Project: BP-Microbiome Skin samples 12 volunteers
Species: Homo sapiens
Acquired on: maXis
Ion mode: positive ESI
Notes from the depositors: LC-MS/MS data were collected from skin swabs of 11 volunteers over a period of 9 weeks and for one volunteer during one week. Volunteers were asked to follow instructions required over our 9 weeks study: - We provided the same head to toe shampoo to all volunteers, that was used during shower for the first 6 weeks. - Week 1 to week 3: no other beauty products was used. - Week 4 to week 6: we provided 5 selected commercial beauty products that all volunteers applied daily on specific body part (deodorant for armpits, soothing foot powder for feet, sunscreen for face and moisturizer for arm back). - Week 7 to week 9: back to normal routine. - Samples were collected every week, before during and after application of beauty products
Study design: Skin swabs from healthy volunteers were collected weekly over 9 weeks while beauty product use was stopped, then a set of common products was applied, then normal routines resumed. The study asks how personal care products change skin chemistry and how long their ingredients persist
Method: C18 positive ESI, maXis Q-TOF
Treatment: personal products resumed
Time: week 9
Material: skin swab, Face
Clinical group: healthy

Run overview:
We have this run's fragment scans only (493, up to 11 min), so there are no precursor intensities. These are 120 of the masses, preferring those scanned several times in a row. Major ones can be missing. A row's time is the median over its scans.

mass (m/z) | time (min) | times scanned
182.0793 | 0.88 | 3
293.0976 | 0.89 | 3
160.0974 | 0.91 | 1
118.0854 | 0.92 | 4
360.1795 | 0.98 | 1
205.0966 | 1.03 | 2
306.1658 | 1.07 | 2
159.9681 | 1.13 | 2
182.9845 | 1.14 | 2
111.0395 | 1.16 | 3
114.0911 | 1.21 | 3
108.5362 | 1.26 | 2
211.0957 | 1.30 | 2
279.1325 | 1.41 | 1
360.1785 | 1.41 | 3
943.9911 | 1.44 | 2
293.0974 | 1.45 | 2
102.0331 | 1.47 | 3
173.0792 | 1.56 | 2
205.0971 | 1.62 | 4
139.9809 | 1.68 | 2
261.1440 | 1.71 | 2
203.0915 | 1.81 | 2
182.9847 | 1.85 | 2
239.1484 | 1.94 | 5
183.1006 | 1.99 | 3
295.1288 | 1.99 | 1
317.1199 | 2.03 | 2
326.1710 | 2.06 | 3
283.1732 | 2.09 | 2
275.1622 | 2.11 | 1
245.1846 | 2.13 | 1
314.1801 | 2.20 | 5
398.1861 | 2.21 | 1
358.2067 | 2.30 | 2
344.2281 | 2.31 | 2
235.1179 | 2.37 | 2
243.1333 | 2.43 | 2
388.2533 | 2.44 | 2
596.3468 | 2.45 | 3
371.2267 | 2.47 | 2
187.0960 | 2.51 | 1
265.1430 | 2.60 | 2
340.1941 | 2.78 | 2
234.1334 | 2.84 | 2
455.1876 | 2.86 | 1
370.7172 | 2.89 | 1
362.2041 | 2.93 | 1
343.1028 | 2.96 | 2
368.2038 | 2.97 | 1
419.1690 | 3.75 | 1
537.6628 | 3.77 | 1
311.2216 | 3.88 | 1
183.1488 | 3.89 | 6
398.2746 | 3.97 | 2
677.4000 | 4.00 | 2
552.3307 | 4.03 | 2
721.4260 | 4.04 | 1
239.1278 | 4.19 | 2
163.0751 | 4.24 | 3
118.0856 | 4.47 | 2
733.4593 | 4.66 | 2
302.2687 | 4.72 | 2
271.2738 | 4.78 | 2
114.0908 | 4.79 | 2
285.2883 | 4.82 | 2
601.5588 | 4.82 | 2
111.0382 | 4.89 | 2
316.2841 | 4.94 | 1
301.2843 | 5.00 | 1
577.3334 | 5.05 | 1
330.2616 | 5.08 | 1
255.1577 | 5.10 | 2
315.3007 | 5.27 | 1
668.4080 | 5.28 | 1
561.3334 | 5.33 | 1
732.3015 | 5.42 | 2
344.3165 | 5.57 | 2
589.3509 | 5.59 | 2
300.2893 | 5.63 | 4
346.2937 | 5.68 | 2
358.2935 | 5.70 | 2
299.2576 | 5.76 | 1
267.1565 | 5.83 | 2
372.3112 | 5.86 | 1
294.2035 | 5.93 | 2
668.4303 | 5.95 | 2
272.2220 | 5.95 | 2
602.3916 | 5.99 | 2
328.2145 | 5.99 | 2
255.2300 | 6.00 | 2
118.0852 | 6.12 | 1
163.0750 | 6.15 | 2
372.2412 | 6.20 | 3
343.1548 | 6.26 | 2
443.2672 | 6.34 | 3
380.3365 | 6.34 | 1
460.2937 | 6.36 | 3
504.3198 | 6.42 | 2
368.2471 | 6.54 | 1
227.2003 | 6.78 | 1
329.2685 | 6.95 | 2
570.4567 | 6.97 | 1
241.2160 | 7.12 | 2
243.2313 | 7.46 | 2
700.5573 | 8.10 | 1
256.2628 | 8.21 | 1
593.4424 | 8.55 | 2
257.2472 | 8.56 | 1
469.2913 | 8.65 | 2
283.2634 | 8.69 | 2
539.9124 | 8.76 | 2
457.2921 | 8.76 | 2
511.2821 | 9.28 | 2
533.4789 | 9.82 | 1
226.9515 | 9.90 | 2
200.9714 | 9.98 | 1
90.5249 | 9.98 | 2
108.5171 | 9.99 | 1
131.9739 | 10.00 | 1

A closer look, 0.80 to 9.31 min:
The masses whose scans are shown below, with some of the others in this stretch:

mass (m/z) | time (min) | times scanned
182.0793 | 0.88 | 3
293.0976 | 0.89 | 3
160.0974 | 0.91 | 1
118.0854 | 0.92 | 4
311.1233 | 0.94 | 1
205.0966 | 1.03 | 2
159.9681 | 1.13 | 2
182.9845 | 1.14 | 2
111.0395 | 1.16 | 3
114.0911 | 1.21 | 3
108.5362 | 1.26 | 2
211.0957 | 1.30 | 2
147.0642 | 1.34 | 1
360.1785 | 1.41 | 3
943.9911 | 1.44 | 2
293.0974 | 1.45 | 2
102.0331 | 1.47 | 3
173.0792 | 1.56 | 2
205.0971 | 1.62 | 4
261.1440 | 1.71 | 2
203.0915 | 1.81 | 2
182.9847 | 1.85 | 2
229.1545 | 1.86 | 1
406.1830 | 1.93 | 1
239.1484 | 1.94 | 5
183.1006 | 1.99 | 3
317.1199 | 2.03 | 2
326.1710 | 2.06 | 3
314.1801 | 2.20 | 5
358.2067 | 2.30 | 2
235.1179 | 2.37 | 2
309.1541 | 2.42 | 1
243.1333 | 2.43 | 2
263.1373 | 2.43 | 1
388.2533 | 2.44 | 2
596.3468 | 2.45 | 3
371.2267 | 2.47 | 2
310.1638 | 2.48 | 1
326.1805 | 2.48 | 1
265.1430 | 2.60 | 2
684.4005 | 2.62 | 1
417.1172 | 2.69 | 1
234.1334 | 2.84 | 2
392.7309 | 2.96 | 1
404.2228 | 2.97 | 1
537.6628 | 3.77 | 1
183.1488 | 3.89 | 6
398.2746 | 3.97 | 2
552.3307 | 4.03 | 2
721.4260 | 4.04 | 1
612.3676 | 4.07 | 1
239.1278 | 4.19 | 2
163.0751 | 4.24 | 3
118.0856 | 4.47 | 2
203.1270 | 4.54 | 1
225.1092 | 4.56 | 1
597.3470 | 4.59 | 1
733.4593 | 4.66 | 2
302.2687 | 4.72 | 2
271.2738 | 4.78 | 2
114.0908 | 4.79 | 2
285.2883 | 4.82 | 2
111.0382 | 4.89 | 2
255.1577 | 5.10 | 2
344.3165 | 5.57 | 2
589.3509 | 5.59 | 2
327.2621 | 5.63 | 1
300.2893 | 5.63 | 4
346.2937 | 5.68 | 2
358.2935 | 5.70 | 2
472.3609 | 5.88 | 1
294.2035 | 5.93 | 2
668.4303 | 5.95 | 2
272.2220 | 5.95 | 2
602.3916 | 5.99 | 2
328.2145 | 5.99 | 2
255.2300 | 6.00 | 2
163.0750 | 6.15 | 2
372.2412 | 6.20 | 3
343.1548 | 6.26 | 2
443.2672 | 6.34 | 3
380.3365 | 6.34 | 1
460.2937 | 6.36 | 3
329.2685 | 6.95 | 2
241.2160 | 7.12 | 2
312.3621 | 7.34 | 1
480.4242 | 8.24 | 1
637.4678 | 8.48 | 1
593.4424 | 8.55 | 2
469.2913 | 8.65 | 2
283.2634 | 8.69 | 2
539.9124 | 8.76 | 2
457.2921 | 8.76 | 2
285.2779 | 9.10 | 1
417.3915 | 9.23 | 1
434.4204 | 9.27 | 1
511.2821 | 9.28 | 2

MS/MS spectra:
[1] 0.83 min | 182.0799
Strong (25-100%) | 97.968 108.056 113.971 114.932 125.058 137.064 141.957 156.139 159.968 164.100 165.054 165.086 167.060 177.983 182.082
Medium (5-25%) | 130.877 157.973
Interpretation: Likely inorganic or metal-containing ion. A better scan would help confirm this.

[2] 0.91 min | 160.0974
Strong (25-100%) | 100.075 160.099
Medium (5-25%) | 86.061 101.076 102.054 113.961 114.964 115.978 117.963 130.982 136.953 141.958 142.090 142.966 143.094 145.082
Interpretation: Likely formula C7H13NO3 ([M+H]+, ion C7H14NO3+).

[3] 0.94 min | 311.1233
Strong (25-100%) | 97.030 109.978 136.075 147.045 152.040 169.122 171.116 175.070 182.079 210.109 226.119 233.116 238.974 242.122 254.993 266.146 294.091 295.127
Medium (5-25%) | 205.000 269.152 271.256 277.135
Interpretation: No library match. Formula: undetermined. Neutral losses: H2S to 277.135, C5H7NO3 to 182.079.

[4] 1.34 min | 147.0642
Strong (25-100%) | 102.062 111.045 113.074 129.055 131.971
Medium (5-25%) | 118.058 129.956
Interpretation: Likely formula C6H10O4 ([M+H]+, ion C6H11O4+).
Assigned peaks:
  129.055: C6H9O3+ (H2O lost)
  111.045: C6H7O2+ (2 H2O lost)

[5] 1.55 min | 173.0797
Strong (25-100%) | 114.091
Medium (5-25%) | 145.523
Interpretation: Ion formula probably C6H14NaO4+. Another ion of the same compound would help confirm this. Much of the strong signal is not assigned to this ion.

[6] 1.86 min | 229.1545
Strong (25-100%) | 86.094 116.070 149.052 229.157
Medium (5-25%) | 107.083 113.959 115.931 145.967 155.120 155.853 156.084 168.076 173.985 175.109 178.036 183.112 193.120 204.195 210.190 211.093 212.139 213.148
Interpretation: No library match. Formula: undetermined. Neutral losses: C2H6O to 183.112. Fragments with one fitting formula: 116.070 C5H10NO2+.

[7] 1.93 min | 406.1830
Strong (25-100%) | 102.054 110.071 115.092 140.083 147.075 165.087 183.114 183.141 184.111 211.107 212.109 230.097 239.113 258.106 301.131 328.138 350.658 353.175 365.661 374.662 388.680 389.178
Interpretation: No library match. Formula: undetermined. Neutral losses: C6H6 to 328.138. Fragments with one fitting formula: 147.075 C5H11N2O3+, 102.054 C4H8NO2+.

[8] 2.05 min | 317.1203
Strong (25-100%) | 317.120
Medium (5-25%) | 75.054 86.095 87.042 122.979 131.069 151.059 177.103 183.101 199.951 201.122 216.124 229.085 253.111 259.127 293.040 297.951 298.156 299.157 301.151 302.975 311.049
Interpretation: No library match. Formula: undetermined. Fragments with one fitting formula: 86.095 C5H12N+, 75.054 C2H7N2O+. Commonly read as 86.095 (leucine or isoleucine immonium), though other structures fit.

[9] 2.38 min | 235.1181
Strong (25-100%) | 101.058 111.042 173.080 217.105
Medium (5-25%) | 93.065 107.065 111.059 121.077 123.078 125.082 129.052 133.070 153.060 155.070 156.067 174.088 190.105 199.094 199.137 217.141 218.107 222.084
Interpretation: Ion formula probably C10H19O6+. Much of the strong signal is not assigned to this ion.

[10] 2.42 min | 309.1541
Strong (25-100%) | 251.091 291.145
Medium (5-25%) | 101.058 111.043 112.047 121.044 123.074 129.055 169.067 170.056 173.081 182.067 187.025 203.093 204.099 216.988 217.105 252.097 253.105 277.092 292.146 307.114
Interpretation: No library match. Formula: undetermined. Neutral losses: H2O to 291.145.

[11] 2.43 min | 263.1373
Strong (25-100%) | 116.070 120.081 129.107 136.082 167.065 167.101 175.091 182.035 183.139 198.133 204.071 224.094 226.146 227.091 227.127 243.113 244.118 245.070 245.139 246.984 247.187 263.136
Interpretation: Ion formula probably C14H19N2O3+. A better scan would help confirm this. Much of the strong signal is not assigned to this ion.

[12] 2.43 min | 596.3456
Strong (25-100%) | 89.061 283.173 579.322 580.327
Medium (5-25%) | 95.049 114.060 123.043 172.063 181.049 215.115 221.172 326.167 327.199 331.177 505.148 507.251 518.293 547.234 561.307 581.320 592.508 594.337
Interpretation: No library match. Formula: undetermined. Neutral losses: NH3 to 579.322, H2O + NH3 to 561.307. Fragments with one fitting formula: 89.061 C4H9O2+. Commonly read as 89.061 (polyethylene glycol unit), though other structures fit.

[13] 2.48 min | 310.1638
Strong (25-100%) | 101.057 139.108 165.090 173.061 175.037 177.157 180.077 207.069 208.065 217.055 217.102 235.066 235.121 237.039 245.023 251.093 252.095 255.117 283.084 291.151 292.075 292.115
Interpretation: [M]+ of C16H24NO5; best candidate, uncertain: Sinapine, COc1cc(C=CC(=O)OCC[N+](C)(C)C)cc(OC)c1O. Much of the strong signal is not assigned to this ion.

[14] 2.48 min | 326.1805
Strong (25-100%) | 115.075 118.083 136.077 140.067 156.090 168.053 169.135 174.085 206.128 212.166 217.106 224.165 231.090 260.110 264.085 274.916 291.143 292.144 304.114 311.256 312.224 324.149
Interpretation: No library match. Formula: undetermined. Neutral losses: H2O + NH3 to 291.143. Fragments with one fitting formula: 169.135 C9H17N2O+.

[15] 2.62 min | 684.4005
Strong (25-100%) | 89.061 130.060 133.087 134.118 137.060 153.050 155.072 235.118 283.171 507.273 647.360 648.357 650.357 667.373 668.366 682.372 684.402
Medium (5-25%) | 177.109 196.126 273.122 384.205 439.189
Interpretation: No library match. Formula: undetermined. Neutral losses: NH3 to 667.373. Fragments with one fitting formula: 134.118 C6H16NO2+, 89.061 C4H9O2+. Commonly read as 89.061 (polyethylene glycol unit), though other structures fit.

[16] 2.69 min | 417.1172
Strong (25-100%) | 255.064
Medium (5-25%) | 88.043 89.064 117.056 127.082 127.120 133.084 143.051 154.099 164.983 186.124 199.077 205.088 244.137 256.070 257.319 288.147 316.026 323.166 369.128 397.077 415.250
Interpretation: Likely formula C21H20O9 ([M+H]+, ion C21H21O9+). Much of the strong signal is not assigned to this ion.

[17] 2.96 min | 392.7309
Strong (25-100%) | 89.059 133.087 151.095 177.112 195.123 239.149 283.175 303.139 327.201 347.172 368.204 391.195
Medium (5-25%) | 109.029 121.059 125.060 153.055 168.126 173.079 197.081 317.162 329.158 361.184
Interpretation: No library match. Formula: undetermined. Fragments with one fitting formula: 109.029 C6H5O2+, 89.059 C4H9O2+. Commonly read as 89.059 (polyethylene glycol unit), though other structures fit.

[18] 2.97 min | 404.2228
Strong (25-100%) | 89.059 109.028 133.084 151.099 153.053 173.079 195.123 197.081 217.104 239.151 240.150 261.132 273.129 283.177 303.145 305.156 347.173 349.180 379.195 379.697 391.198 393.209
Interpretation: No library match. Formula: undetermined. Fragments with one fitting formula: 89.059 C4H9O2+. Commonly read as 89.059 (polyethylene glycol unit), though other structures fit.

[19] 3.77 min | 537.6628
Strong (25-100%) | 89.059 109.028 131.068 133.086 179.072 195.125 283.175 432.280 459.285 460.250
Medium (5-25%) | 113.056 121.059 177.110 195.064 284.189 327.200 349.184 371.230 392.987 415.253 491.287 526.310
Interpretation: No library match. Formula: undetermined. Fragments with one fitting formula: 89.059 C4H9O2+. Commonly read as 89.059 (polyethylene glycol unit), though other structures fit.

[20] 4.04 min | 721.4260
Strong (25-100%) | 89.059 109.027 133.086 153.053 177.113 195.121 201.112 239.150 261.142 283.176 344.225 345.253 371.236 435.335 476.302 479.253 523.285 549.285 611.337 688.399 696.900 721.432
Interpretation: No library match. Formula: undetermined. Fragments with one fitting formula: 89.059 C4H9O2+. Commonly read as 89.059 (polyethylene glycol unit), though other structures fit.

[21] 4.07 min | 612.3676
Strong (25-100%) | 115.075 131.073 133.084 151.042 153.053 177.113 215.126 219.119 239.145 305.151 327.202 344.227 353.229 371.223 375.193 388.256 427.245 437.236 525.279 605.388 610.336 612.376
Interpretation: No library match. Formula candidates: C32H55NO8P+ 0.16.

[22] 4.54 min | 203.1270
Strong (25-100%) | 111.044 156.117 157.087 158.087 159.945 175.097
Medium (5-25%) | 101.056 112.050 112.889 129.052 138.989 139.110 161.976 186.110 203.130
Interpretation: Ion formula probably C10H19O4+. A better scan would help confirm this. Much of the strong signal is not assigned to this ion.

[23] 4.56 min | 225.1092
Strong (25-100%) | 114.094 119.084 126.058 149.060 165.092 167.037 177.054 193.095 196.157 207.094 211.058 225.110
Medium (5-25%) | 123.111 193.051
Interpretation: Ion formula probably C10H18NaO4+. Another ion of the same compound would help confirm this. Much of the strong signal is not assigned to this ion.

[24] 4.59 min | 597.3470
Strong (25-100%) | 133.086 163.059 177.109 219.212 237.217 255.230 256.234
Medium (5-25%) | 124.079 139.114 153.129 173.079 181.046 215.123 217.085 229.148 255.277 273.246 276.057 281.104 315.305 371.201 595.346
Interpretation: Ion formula probably C28H53O13+.

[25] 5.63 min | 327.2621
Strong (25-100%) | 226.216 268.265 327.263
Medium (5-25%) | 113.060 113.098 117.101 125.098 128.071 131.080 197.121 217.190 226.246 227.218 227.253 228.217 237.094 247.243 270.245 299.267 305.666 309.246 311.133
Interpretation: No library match. Formula candidates: C18H35N2O3+ 0.16. Fragments with one fitting formula: 117.101 C5H13N2O+.

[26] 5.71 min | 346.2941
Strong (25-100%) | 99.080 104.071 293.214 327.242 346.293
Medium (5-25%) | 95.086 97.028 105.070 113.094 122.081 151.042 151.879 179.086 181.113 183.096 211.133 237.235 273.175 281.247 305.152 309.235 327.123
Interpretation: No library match. Formula: undetermined. Fragments with one fitting formula: 122.081 C4H12NO3+, 105.070 C8H9+, 104.071 C4H10NO2+, 95.086 C7H11+.

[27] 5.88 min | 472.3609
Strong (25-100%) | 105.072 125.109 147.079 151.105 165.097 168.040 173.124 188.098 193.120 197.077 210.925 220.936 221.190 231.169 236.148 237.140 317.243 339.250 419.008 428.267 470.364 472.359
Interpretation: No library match. Formula: undetermined.

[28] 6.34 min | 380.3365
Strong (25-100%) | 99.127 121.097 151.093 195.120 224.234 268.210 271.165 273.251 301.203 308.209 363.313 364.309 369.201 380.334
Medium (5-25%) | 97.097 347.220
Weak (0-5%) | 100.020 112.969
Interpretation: Tentatively 3,6,9,12-Tetraoxatetracosan-1-ol, CCCCCCCCCCCCOCCOCCOCCOCCO or a related isomer (C20H42O5, [M+NH4]+).

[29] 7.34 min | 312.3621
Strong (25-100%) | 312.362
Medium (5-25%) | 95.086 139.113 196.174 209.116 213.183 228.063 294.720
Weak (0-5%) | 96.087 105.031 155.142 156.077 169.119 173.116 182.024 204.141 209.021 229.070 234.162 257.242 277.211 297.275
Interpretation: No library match. Formula: undetermined. Fragments with one fitting formula: 95.086 C7H11+.

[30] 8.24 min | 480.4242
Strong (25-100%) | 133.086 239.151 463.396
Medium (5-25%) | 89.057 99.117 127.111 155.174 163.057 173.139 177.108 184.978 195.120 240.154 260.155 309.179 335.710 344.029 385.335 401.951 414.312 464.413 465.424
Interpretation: Ion formula probably C26H58NO6+. Much of the strong signal is not assigned to this ion.

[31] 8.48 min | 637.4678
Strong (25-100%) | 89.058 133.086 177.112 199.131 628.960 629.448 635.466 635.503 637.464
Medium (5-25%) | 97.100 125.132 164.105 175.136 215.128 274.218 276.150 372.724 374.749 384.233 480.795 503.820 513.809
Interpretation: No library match. Formula: undetermined. Fragments with one fitting formula: 125.132 C9H17+, 97.100 C7H13+.

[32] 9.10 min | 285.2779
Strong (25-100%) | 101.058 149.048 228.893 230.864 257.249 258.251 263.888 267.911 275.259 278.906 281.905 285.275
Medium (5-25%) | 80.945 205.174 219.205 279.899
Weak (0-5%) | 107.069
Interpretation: Tentatively ethyl hexadecanoate, CCCCCCCCCCCCCCCC(=O)OCC or a related isomer (C18H36O2, [M+H]+).

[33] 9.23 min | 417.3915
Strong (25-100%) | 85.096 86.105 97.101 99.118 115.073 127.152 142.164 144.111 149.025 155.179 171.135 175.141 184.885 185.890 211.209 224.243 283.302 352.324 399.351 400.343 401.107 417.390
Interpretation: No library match. Formula: undetermined. Fragments with one fitting formula: 155.179 C11H23+, 99.118 C7H15+, 97.101 C7H13+.

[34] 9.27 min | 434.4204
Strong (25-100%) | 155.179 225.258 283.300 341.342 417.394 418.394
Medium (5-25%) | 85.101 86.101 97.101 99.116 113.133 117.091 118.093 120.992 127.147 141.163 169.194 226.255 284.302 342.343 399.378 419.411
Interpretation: Tentatively 1-[1-(1-hexadecoxypropan-2-yloxy)propan-2-yloxy]propan-2-ol, CCCCCCCCCCCCCCCCOCC(C)OCC(C)OCC(C)O or a related isomer (C25H52O4, [M+NH4]+).
Assigned peaks:
  417.394: C25H53O4+ (NH3 lost)
  341.342: C22H45O2+
  225.258: C16H33+
  169.194: C12H25+
  155.179: C11H23+
  141.163: C10H21+
  127.147: C9H19+
  117.091: C6H13O2+
  113.133: C8H17+
  99.116: C7H15+
  97.101: C7H13+
  85.101: C6H13+
Ranked candidates for C25H52O4 [M+NH4]+:
  0.41 1-[1-(1-hexadecoxypropan-2-yloxy)propan-2-yloxy]propan-2-ol, CCCCCCCCCCCCCCCCOCC(C)OCC(C)OCC(C)O
  0.08 2-[2-(2-hexadecoxypropoxy)propoxy]propan-1-ol, CCCCCCCCCCCCCCCCOC(C)COC(C)COC(C)CO
  0.51 none of these

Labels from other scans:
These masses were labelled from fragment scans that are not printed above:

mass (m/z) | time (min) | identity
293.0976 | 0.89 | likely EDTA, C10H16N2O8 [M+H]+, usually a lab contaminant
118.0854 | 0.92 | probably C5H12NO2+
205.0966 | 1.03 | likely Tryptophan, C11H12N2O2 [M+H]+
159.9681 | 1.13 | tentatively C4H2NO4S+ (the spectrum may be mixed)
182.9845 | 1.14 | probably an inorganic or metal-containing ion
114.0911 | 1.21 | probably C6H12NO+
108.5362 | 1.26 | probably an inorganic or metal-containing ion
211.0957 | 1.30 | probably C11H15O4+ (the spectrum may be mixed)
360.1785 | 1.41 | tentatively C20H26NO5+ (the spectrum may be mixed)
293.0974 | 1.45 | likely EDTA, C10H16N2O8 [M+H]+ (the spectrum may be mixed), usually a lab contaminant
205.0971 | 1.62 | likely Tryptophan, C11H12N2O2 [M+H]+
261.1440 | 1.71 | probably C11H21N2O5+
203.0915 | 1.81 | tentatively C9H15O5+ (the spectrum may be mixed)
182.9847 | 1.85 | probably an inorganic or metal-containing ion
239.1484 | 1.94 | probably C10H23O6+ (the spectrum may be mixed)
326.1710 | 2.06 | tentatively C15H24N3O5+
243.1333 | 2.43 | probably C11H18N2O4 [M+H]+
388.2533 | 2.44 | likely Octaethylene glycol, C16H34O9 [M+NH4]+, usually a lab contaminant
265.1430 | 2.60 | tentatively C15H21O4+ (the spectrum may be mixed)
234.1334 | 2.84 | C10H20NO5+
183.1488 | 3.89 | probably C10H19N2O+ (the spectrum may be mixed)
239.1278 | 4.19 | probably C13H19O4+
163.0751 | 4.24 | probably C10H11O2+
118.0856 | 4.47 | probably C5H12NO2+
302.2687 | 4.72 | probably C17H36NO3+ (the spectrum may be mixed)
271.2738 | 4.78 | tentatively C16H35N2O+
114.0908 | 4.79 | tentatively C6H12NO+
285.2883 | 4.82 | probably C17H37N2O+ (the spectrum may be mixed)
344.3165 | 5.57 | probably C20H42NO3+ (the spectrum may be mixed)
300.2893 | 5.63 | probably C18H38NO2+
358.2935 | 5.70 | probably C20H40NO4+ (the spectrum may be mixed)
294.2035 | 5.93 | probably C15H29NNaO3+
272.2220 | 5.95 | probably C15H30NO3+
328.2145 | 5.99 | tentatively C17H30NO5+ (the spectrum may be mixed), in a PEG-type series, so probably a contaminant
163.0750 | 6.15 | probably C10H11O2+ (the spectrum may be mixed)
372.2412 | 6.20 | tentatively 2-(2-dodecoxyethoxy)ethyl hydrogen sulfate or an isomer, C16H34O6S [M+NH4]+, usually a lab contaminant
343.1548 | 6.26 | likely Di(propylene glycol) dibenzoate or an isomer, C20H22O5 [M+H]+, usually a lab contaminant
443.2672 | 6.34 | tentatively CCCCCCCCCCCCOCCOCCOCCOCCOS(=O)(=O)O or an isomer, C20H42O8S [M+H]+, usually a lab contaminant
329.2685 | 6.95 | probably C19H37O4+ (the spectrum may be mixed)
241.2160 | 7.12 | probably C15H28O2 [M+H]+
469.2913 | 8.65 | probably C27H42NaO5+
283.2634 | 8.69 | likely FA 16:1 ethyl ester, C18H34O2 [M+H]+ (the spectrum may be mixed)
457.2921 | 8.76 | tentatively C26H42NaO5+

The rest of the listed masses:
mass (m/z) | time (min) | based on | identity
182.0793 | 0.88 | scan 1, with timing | probably [M+Na]+ of the molecule that gives 160.0974 (C7H13NO3)
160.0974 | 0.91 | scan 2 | probably C7H13NO3 [M+H]+
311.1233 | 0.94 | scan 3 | unassigned
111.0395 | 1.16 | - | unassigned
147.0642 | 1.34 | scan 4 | probably C6H10O4 [M+H]+
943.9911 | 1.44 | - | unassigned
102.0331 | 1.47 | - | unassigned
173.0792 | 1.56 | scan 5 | tentatively C6H14NaO4+ (the spectrum may be mixed)
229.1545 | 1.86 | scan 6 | unassigned
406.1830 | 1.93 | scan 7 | unassigned
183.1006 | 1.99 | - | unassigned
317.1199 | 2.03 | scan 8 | unassigned
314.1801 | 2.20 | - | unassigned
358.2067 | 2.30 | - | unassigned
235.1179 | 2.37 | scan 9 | tentatively C10H19O6+ (the spectrum may be mixed)
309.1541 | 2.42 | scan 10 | unassigned
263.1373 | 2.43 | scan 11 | tentatively C14H19N2O3+ (the spectrum may be mixed)
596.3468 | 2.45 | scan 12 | unassigned
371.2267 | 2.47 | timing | probably [M+H]+ of the molecule that gives 388.2533 (likely Octaethylene glycol), usually a lab contaminant
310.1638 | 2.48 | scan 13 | tentatively Sinapine, C16H24NO5 [M]+ (the spectrum may be mixed)
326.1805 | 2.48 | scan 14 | unassigned
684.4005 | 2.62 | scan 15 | unassigned
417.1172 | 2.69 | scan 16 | probably C21H20O9 [M+H]+ (the spectrum may be mixed)
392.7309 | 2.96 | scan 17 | unassigned
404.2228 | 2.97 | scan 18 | unassigned
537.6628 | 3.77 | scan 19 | unassigned
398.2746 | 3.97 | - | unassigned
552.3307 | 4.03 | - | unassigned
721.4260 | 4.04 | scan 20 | unassigned
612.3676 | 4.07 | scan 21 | unassigned
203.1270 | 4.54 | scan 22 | tentatively C10H19O4+ (the spectrum may be mixed)
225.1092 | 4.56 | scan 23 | tentatively C10H18NaO4+ (the spectrum may be mixed)
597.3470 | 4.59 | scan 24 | tentatively C28H53O13+
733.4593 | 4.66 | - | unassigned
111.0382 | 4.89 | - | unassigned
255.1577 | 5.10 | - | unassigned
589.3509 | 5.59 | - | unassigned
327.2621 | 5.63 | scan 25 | unassigned
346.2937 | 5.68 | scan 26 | unassigned
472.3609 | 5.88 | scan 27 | unassigned
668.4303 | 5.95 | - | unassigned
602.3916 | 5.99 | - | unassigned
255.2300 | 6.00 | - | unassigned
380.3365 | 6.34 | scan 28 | tentatively 3,6,9,12-Tetraoxatetracosan-1-ol or an isomer, C20H42O5 [M+NH4]+, usually a lab contaminant
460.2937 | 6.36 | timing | probably [M+NH4]+ of the molecule that gives 443.2672 (tentatively CCCCCCCCCCCCOCCOCCOCCOCCOS(=O)(=O)O or an isomer), usually a lab contaminant
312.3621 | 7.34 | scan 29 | unassigned
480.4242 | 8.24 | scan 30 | tentatively C26H58NO6+ (the spectrum may be mixed)
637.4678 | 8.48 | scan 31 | unassigned
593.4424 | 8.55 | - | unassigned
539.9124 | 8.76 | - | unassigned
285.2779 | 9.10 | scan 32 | tentatively ethyl hexadecanoate or an isomer, C18H36O2 [M+H]+
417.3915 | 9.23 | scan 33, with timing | probably [M+H]+ of the molecule that gives 434.4204 (C25H52O4), usually a lab contaminant
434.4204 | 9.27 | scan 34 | tentatively 1-[1-(1-hexadecoxypropan-2-yloxy)propan-2-yloxy]propan-2-ol or an isomer, C25H52O4 [M+NH4]+, usually a lab contaminant
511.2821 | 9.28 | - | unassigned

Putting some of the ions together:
- At 0.91 min, 2 masses probably come from one molecule, C7H13NO3: 160.0974 [M+H]+ and 182.0793 [M+Na]+.
- At 2.44 min, 2 masses probably come from one molecule, likely Octaethylene glycol (C16H34O9), usually a lab contaminant: 388.2533 [M+NH4]+ and 371.2267 [M+H]+.
- At 6.34 min, 2 masses probably come from one molecule, tentatively CCCCCCCCCCCCOCCOCCOCCOCCOS(=O)(=O)O or an isomer (C20H42O8S), usually a lab contaminant: 443.2672 [M+H]+ and 460.2937 [M+NH4]+.
- At 9.27 min, 2 masses probably come from one molecule, tentatively 1-[1-(1-hexadecoxypropan-2-yloxy)propan-2-yloxy]propan-2-ol or an isomer (C25H52O4), usually a lab contaminant: 434.4204 [M+NH4]+ and 417.3915 [M+H]+.